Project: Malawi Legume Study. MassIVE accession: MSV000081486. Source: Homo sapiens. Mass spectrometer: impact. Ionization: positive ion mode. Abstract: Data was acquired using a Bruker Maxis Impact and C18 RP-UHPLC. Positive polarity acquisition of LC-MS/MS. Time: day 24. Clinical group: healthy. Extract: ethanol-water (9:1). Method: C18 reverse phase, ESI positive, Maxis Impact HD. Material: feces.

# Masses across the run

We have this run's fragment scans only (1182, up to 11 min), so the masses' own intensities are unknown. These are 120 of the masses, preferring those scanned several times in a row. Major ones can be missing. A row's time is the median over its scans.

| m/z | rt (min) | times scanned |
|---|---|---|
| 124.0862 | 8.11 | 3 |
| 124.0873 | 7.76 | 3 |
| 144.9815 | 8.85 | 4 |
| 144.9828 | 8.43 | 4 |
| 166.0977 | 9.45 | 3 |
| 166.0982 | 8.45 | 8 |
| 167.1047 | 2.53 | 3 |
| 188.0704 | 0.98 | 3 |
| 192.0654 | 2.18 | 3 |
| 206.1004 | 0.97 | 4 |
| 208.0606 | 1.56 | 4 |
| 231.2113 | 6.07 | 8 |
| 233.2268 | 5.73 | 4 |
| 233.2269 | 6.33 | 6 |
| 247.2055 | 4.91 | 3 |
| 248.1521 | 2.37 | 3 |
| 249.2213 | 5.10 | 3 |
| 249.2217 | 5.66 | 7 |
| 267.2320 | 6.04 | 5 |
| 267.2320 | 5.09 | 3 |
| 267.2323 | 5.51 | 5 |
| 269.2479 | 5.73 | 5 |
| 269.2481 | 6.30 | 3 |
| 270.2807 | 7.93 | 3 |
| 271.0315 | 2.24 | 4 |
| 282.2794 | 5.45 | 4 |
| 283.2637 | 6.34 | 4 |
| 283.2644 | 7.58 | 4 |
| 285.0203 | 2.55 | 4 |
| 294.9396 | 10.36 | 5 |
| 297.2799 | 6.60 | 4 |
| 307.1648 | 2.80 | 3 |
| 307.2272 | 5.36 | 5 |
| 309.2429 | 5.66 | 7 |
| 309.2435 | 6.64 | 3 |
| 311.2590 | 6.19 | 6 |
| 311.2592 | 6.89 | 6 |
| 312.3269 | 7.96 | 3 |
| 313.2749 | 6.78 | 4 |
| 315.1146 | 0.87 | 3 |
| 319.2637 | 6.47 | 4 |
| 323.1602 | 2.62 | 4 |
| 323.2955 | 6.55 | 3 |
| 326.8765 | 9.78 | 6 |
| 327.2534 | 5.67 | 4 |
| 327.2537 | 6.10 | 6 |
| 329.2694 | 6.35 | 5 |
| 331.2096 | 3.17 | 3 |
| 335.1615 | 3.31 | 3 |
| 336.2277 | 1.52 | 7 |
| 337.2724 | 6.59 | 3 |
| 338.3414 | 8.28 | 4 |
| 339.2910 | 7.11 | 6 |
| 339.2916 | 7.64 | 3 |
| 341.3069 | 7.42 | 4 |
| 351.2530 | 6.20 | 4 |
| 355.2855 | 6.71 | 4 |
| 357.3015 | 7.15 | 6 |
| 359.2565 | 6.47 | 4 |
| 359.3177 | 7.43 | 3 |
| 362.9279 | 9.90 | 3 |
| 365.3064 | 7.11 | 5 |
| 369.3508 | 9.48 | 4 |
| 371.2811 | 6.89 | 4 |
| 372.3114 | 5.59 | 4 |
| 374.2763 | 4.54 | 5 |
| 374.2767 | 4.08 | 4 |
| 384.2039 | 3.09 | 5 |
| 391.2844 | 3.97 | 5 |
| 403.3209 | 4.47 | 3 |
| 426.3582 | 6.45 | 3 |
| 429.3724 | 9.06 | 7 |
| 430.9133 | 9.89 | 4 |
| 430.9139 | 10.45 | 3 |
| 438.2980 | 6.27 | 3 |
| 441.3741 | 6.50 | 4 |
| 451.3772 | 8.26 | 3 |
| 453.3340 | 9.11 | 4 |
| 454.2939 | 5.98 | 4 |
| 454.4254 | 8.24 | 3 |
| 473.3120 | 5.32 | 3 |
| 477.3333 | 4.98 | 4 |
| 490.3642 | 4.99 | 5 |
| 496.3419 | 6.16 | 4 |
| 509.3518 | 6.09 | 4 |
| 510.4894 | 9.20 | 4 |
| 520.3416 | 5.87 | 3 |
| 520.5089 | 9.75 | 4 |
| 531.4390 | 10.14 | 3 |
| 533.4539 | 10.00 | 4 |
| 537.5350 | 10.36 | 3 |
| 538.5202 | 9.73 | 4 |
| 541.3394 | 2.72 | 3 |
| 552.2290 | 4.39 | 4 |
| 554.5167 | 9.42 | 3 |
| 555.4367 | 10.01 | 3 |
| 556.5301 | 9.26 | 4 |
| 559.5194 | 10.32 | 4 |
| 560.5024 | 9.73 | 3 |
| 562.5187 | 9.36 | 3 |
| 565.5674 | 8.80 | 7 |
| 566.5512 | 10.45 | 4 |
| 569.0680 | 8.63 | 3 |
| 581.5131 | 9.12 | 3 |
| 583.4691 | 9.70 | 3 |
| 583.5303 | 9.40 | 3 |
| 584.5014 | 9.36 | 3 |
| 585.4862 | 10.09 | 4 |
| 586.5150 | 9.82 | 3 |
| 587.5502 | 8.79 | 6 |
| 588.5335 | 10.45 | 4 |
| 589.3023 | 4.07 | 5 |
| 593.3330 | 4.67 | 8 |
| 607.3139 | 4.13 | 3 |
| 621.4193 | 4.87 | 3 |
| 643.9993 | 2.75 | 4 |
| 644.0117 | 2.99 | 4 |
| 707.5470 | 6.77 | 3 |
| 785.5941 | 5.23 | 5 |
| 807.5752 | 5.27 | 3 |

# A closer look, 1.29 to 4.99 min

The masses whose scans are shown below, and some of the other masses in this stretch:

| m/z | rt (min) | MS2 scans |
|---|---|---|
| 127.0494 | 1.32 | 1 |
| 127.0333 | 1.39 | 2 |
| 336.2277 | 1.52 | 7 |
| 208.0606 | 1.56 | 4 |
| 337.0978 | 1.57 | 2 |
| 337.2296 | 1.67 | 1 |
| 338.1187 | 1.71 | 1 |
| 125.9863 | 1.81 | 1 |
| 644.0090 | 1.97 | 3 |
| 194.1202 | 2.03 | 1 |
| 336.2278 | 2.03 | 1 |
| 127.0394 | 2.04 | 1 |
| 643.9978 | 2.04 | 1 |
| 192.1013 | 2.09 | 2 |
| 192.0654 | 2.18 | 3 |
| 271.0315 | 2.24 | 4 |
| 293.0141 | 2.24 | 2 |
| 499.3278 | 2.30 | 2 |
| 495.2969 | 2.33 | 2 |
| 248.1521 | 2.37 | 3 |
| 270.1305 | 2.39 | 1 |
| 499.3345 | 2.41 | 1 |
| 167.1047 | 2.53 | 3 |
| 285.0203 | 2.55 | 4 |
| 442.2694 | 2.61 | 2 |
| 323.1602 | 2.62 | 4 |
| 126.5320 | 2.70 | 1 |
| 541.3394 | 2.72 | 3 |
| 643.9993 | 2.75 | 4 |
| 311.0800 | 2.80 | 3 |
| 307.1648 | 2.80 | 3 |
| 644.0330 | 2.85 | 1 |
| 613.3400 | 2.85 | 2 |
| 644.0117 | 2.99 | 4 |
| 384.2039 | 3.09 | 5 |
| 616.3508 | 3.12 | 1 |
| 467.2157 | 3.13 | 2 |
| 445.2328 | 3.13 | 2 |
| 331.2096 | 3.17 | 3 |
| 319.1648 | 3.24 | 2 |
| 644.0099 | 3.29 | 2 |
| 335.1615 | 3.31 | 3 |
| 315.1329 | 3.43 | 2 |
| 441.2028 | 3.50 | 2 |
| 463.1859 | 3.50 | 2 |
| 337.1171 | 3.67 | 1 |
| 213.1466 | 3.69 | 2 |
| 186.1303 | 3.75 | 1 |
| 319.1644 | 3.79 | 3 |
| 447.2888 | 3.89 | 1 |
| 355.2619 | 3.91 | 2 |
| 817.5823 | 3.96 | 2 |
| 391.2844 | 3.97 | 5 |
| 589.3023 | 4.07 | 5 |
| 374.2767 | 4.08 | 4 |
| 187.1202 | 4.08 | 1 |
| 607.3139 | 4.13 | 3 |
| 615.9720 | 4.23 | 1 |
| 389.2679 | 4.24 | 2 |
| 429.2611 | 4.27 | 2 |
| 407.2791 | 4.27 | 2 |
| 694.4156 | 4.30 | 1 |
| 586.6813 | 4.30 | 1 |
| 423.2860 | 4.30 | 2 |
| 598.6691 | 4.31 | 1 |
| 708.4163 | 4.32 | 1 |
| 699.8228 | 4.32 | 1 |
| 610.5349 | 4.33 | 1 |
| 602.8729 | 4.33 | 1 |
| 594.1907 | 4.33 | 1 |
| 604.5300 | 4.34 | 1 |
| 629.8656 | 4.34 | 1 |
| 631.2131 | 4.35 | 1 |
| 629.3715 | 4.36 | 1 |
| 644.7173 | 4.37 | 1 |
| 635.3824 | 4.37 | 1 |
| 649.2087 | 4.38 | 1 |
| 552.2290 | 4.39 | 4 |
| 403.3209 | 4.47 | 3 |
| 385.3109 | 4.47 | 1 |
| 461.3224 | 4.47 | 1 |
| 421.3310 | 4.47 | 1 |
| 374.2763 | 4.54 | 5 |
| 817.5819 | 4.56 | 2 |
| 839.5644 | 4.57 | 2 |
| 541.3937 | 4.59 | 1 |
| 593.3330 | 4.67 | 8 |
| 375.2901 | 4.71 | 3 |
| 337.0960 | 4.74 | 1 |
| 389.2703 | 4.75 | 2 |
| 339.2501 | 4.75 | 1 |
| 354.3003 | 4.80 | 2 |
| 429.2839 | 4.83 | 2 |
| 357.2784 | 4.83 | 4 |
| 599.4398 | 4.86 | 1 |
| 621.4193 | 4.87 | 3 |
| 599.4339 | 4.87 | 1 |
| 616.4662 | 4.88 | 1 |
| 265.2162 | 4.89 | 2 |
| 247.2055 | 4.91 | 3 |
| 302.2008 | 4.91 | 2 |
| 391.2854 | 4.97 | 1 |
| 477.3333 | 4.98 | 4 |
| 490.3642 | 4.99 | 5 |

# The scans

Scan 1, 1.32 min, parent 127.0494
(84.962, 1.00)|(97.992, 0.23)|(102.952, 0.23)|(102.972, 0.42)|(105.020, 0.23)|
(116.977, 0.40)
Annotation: Best ion formula, uncertain: C5H7N2O2+. This scan alone may not settle the call.

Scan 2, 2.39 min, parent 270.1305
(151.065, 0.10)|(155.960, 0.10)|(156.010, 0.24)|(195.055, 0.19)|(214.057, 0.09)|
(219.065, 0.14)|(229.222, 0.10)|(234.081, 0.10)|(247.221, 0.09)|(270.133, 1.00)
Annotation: Best ion formula, uncertain: C11H21NNaO5+. This ion alone may not settle the call.

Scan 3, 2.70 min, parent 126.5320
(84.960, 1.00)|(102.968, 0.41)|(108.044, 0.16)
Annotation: Likely inorganic or metal-containing ion. Estimated probability 0.80.

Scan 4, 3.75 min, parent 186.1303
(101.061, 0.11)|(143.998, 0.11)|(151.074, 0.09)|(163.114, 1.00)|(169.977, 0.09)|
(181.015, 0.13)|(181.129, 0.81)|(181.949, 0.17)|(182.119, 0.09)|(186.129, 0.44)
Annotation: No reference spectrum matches. Formula: undetermined.

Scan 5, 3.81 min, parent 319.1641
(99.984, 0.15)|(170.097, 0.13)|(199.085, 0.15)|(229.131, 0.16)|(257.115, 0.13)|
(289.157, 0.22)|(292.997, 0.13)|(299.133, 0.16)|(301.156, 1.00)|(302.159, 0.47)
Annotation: Best ion formula, uncertain: C17H23N2O4+. This scan alone may not settle the call.

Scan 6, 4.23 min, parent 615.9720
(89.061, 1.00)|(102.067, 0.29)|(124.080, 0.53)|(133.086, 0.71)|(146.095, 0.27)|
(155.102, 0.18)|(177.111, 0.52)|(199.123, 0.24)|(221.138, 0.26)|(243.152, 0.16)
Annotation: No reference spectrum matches. Formula: undetermined. Low-mass fragments fit 89.061 C4H9O2+.

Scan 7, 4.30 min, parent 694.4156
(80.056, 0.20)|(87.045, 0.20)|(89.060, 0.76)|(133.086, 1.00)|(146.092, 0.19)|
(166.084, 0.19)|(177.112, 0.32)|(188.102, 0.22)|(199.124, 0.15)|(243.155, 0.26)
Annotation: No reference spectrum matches. Formula: undetermined. Low-mass fragments fit 146.092 C5H12N3O2+, 89.060 C4H9O2+, 87.045 C4H7O2+.

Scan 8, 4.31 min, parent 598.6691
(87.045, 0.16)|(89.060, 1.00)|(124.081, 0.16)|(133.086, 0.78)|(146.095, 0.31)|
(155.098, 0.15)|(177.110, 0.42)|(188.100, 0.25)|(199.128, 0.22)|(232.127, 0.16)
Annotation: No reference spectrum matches. Formula: undetermined. Low-mass fragments fit 89.060 C4H9O2+, 87.045 C4H7O2+.

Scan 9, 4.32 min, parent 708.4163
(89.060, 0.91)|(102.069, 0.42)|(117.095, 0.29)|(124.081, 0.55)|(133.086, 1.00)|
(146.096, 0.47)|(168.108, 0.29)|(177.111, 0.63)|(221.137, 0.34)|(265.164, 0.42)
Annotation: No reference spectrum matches. Formula: undetermined. Low-mass fragments fit 89.060 C4H9O2+.

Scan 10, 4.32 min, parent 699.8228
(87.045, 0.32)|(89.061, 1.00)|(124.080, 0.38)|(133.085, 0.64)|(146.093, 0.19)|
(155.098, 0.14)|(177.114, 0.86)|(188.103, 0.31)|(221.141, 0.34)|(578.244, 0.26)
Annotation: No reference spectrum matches. Formula: undetermined. Low-mass fragments fit 89.061 C4H9O2+, 87.045 C4H7O2+.

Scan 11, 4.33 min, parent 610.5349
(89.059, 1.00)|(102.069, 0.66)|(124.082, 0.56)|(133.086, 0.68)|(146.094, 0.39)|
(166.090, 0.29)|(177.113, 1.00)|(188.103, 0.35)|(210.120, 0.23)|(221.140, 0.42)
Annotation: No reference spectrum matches. Formula: undetermined. Low-mass fragments fit 89.059 C4H9O2+.

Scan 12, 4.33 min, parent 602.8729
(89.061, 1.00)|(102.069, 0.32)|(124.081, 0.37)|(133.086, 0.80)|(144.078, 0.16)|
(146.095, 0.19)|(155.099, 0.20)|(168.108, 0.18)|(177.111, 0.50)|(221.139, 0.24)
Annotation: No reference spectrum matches. Formula: undetermined. Low-mass fragments fit 89.061 C4H9O2+.

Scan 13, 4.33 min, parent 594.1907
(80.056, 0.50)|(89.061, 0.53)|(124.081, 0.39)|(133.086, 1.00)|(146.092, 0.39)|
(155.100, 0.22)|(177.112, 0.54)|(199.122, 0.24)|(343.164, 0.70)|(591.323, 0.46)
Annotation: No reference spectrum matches. Formula: undetermined. Low-mass fragments fit 146.092 C5H12N3O2+, 89.061 C4H9O2+.

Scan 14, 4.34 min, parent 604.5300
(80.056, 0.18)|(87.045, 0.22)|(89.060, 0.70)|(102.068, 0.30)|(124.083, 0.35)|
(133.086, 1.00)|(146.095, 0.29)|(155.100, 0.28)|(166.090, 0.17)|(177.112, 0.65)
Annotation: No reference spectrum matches. Formula: undetermined. Low-mass fragments fit 89.060 C4H9O2+, 87.045 C4H7O2+.

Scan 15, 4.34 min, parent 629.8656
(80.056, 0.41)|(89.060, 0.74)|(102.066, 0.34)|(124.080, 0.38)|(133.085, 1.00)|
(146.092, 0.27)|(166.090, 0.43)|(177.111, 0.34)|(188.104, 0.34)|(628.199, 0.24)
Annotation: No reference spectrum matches. Formula: undetermined. Low-mass fragments fit 146.092 C5H12N3O2+, 102.066 C3H8N3O+, 89.060 C4H9O2+.

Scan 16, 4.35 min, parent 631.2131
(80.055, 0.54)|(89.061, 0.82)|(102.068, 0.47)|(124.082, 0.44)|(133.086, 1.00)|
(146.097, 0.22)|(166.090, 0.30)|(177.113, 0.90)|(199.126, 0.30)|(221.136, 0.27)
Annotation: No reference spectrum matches. Formula: undetermined. Low-mass fragments fit 146.097 C10H12N+, 89.061 C4H9O2+.

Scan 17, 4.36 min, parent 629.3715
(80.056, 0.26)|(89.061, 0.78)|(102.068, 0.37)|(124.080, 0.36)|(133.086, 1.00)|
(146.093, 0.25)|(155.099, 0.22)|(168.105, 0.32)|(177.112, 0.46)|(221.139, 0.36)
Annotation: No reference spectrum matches. Formula: undetermined. Low-mass fragments fit 89.061 C4H9O2+.

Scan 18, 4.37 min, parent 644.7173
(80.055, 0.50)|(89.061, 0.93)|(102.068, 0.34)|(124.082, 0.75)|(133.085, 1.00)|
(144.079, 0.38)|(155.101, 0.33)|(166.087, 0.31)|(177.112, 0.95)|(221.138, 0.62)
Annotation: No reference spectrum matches. Formula: undetermined. Low-mass fragments fit 89.061 C4H9O2+.

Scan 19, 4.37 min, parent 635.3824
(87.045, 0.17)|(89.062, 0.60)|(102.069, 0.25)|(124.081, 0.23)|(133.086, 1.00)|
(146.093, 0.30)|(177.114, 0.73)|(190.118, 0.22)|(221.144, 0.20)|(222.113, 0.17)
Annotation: Best ion formula, uncertain: C28H59O15+. The call may need more than this one scan.

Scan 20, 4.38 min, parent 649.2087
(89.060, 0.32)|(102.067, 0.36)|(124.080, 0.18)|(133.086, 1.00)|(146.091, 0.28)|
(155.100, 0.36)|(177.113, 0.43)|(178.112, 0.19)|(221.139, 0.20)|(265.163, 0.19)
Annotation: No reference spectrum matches. Formula: undetermined. Low-mass fragments fit 89.060 C4H9O2+.

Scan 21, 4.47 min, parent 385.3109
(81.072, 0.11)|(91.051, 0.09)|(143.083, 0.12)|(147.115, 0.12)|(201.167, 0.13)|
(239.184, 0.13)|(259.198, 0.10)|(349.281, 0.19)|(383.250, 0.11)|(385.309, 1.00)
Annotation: Best ion formula, uncertain: C26H41O2+. This scan alone may not settle the call. Much of the strong signal is not assigned to this ion.

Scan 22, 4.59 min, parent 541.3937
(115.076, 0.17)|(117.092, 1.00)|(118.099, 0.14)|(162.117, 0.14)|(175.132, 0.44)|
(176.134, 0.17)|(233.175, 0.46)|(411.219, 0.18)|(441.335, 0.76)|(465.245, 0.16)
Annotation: [M+H]+ of C27H56O10, probably PPG (9), CC(O)COC(C)COC(C)COC(C)COC(C)COC(C)COC(C)COC(C)COC(C)CO.

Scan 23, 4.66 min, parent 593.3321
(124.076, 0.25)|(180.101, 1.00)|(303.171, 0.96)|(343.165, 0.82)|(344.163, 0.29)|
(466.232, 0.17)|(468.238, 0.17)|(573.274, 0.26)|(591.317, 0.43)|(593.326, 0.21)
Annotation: Ion C33H45N4O6+, likely [M+H]+ of C33H44N4O6; structure open. This scan alone may not settle the call. Estimated probability 0.72.
Possible structures for C33H44N4O6 [M+H]+ (probability):
- Urobilinogen, CCC1=C(C)C(Cc2[nH]c(Cc3[nH]c(CC4NC(=O)C(C)=C4CC)c(C)c3CCC(=O)O)c(CCC(=O)O)c2C)NC1=O, p=0.38
- CCC=C(C)C(Cc1[nH]c(C=C2N=C(CC3NC(=O)C(C)=C3CC)C(C)=C2CCC(=O)O)c(CCC(=O)O)c1C)NC=O, p=0.04
- CCC1=C(C)C(Cc2[nH]c(Cc3[nH]c(CC4NC(=O)C(CC)=C4C)c(C)c3CCC(=O)O)c(CCC(=O)O)c2C)NC1=O, p=0.03
- CCC1=C(C)C(Cc2[nH]c(Cc3[nH]c(C=C4NC(=O)C(C)C4CC)c(C)c3CCC(=O)O)c(CCC(=O)O)c2C)NC1=O, p=0.03
- other, p=0.52
Peaks:
- 124.076 C7H10NO+
- 303.171 C17H23N2O3+
- 344.163 C18H22N3O4+
- 468.238 C27H34NO6+

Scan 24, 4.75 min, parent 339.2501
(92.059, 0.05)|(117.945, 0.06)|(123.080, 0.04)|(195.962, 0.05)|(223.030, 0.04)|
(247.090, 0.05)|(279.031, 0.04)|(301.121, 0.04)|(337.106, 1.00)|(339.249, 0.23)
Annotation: Best ion formula, uncertain: C18H36NaO4+. This scan alone may not settle the call. Much of the strong signal is not assigned to this ion.

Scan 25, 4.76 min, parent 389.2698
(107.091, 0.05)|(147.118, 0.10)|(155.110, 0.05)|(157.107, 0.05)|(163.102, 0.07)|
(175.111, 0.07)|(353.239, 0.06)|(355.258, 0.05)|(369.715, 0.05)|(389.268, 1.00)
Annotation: Best ion formula, uncertain: C24H37O4+.

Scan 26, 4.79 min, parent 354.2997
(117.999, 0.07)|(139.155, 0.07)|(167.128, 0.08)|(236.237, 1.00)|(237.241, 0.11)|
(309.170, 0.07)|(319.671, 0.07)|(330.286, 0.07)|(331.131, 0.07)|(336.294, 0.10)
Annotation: Best ion formula, uncertain: C21H40NO3+. Estimated probability 0.80.
Peaks:
- 236.237 C16H30N+

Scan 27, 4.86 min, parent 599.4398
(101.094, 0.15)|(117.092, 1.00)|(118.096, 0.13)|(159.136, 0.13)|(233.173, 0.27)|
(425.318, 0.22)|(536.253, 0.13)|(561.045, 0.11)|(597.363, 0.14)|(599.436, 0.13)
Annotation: Composition C30H63O11+; not identified further. This scan alone may not settle the call.

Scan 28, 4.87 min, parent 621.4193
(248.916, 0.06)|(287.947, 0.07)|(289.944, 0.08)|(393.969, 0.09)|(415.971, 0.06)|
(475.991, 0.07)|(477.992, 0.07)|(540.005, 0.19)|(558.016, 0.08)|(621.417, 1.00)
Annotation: Best ion formula, uncertain: C30H62NaO11+. This ion alone may not settle the call.

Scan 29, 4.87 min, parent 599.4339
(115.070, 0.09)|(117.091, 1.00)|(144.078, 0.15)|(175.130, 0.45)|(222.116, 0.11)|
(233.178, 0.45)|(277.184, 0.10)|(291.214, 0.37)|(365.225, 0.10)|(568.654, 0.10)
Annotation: [M+H]+ of C30H62O11; best candidate, uncertain: PPG (10), CC(O)COC(C)COC(C)COC(C)COC(C)COC(C)COC(C)COC(C)COC(C)COC(C)CO. Estimated probability 0.51. Likely class: Organooxygen compounds.
Possible structures for C30H62O11 [M+H]+ (probability):
- PPG (10), CC(O)COC(C)COC(C)COC(C)COC(C)COC(C)COC(C)COC(C)COC(C)COC(C)CO, p=0.51
- CC(O)COC(C)COC(C)COC(C)COC(C)COCC(C)OCC(C)OCC(C)OCC(C)OCC(C)O, p=0.17
- other, p=0.32
Peaks:
- 117.091 C6H13O2+
- 291.214 C22H27+

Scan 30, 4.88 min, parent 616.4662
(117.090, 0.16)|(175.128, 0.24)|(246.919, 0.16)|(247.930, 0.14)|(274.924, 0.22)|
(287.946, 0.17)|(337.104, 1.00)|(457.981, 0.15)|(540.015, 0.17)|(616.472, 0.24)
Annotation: Composition C30H66NO11+; not identified further. This scan alone may not settle the call. Much of the strong signal is not assigned to this ion.

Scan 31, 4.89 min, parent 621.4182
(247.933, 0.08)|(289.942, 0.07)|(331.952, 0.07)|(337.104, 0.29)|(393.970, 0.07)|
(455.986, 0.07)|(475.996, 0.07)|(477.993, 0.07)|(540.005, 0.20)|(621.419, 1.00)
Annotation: Elutes with scan 29, and together they fit one molecule, C30H62O11, as [M+H]+ there and [M+Na]+ here. The ion is then C30H62NaO11+.

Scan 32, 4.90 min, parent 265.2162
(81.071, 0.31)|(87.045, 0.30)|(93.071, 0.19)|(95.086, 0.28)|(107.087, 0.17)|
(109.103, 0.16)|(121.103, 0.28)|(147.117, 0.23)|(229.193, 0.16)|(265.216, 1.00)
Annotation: Composition C17H29O2+; not identified further. This scan alone may not settle the call. Estimated probability 0.96.
Peaks:
- 81.071 C6H9+
- 87.045 C4H7O2+
- 93.071 C7H9+
- 95.086 C7H11+
- 107.087 C8H11+
- 109.103 C8H13+
- 121.103 C9H13+
- 147.117 C11H15+
- 265.216 C17H29O2+ (precursor)

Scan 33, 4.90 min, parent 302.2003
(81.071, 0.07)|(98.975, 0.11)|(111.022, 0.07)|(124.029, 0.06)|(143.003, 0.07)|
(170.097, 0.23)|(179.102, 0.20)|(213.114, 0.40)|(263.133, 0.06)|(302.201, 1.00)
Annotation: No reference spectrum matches. Formula: undetermined.

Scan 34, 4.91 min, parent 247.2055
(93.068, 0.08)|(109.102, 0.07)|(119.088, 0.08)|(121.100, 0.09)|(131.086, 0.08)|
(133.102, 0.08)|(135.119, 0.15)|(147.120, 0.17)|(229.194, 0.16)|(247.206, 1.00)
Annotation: Composition C17H27O+; not identified further.

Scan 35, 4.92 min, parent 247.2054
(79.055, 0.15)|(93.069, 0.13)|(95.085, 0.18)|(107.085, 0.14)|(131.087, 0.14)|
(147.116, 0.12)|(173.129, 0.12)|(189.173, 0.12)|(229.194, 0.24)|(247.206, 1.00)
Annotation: Best ion formula, uncertain: C17H27O+.

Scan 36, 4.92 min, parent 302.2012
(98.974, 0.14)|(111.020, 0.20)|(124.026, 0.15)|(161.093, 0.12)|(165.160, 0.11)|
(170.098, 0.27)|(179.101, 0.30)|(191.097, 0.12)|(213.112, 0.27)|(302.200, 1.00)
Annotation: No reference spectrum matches. Formula: undetermined.

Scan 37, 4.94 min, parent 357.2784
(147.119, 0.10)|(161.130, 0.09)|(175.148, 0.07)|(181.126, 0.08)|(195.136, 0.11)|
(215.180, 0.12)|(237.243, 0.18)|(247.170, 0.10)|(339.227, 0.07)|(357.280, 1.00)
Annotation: Composition C24H37O2+; not identified further. This scan alone may not settle the call.

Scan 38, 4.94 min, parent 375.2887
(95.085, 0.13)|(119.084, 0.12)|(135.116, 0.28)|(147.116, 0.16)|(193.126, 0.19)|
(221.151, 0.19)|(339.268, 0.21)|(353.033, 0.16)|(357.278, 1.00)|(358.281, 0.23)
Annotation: Composition C24H39O3+; not identified further.

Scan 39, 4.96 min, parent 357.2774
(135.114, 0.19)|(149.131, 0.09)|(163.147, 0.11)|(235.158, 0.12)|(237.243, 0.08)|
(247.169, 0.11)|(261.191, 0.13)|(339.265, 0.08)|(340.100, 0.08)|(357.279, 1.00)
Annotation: Best ion formula, uncertain: C24H37O2+. This scan alone may not settle the call.

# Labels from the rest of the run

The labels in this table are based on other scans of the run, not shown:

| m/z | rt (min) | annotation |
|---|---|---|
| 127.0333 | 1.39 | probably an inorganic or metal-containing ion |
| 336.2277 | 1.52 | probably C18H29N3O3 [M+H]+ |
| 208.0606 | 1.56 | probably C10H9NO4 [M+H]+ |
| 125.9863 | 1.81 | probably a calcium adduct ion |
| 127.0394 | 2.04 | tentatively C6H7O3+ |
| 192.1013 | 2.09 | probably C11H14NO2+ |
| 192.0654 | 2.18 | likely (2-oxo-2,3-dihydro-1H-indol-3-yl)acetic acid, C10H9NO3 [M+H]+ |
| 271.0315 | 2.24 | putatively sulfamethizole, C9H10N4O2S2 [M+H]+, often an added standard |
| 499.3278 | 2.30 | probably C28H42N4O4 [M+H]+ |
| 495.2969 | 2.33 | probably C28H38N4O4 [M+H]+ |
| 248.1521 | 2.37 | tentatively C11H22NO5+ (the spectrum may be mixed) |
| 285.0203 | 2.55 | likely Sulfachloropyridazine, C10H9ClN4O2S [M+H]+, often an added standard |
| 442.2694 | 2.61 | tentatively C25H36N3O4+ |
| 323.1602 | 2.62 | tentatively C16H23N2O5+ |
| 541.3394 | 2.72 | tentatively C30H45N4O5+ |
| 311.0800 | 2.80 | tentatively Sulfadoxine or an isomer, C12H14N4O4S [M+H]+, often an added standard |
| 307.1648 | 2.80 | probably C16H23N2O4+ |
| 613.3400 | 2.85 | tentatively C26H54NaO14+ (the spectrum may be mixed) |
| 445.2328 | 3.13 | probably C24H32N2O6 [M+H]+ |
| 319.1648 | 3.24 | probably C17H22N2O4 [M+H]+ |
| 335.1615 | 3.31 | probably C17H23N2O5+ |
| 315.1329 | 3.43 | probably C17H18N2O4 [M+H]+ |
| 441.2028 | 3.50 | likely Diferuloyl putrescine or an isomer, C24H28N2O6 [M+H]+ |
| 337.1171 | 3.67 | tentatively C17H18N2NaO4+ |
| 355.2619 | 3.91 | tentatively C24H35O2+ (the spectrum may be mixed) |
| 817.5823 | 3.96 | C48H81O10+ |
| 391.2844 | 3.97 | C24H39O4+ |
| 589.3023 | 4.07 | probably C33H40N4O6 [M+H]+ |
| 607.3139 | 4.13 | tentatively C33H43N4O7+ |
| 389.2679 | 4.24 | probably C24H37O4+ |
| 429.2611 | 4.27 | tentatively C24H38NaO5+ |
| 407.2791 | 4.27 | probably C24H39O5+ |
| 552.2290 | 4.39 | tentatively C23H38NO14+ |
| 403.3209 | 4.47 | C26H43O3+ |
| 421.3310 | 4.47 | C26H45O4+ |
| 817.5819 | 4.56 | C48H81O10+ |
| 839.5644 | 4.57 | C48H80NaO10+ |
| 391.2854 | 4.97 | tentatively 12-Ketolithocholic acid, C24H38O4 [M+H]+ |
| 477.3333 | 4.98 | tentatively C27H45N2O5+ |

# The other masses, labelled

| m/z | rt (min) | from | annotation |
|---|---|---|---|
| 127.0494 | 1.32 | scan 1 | tentatively C5H7N2O2+ |
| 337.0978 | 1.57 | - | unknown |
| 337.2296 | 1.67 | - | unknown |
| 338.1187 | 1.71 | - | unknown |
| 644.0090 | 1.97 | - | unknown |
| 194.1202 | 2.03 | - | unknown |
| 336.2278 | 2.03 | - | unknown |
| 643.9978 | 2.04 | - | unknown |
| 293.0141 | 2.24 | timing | probably [M+Na]+ of the molecule that gives 271.0315 (putatively sulfamethizole), often an added standard |
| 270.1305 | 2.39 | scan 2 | tentatively C11H21NNaO5+ |
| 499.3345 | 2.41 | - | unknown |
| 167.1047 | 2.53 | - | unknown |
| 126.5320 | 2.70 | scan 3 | probably an inorganic or metal-containing ion |
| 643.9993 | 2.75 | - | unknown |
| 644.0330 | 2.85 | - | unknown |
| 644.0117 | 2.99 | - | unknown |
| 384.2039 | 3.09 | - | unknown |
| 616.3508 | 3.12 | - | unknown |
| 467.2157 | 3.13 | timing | probably [M+Na]+ of the molecule that gives 445.2328 (C24H32N2O6) |
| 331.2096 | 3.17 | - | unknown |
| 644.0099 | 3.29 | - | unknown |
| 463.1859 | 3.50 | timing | probably [M+Na]+ of the molecule that gives 441.2028 (likely Diferuloyl putrescine or an isomer) |
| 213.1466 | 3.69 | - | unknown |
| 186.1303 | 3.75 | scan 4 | unknown |
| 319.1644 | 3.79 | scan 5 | tentatively C17H23N2O4+ |
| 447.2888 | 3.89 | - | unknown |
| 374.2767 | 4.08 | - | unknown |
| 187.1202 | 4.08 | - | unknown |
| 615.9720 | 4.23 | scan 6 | unknown |
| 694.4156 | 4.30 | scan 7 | unknown |
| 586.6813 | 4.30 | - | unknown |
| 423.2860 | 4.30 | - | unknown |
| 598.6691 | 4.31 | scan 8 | unknown |
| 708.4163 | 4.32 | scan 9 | unknown |
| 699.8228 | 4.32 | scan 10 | unknown |
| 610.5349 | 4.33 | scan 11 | unknown |
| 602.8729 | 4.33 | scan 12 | unknown |
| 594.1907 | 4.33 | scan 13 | unknown |
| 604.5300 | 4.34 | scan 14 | unknown |
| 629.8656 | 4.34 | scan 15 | unknown |
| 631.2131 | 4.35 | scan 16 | unknown |
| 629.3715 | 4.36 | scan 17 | unknown |
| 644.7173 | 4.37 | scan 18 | unknown |
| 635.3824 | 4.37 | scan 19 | tentatively C28H59O15+ |
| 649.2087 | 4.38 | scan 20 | unknown |
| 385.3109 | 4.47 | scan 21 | tentatively C26H41O2+ (the spectrum may be mixed) |
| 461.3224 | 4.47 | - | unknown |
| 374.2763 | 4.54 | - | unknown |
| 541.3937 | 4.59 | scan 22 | likely PPG (9), C27H56O10 [M+H]+, usually a lab contaminant |
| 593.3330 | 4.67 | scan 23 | probably C33H44N4O6 [M+H]+ |
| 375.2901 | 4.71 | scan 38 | probably C24H39O3+ |
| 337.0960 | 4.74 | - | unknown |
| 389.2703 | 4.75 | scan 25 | tentatively C24H37O4+ |
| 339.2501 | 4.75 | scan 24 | tentatively C18H36NaO4+ (the spectrum may be mixed) |
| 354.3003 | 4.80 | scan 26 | tentatively C21H40NO3+ |
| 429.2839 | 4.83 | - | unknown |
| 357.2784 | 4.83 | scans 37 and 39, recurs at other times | probably C24H37O2+ (perhaps background, or a peak's tail) |
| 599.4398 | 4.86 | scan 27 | probably C30H63O11+ |
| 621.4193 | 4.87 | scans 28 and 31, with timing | probably [M+Na]+ of the molecule that gives 599.4339 (tentatively PPG (10)), usually a lab contaminant |
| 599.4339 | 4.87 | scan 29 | tentatively PPG (10), C30H62O11 [M+H]+, usually a lab contaminant |
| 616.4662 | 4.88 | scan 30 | probably C30H66NO11+ (the spectrum may be mixed) |
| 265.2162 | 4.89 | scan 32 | probably C17H29O2+ |
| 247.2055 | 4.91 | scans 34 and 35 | probably C17H27O+ |
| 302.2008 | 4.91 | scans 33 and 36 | unknown |
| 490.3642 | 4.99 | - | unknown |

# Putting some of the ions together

- At 2.24 min, 2 masses probably come from one molecule, putatively sulfamethizole (C9H10N4O2S2), often an added standard: 271.0315 [M+H]+ and 293.0141 [M+Na]+.
- At 3.13 min, 2 masses probably come from one molecule, C24H32N2O6: 445.2328 [M+H]+ and 467.2157 [M+Na]+.
- At 3.50 min, 2 masses probably come from one molecule, likely Diferuloyl putrescine or an isomer (C24H28N2O6): 441.2028 [M+H]+ and 463.1859 [M+Na]+.
- At 4.87 min, 2 masses probably come from one molecule, tentatively PPG (10) (C30H62O11), usually a lab contaminant: 599.4339 [M+H]+ and 621.4193 [M+Na]+.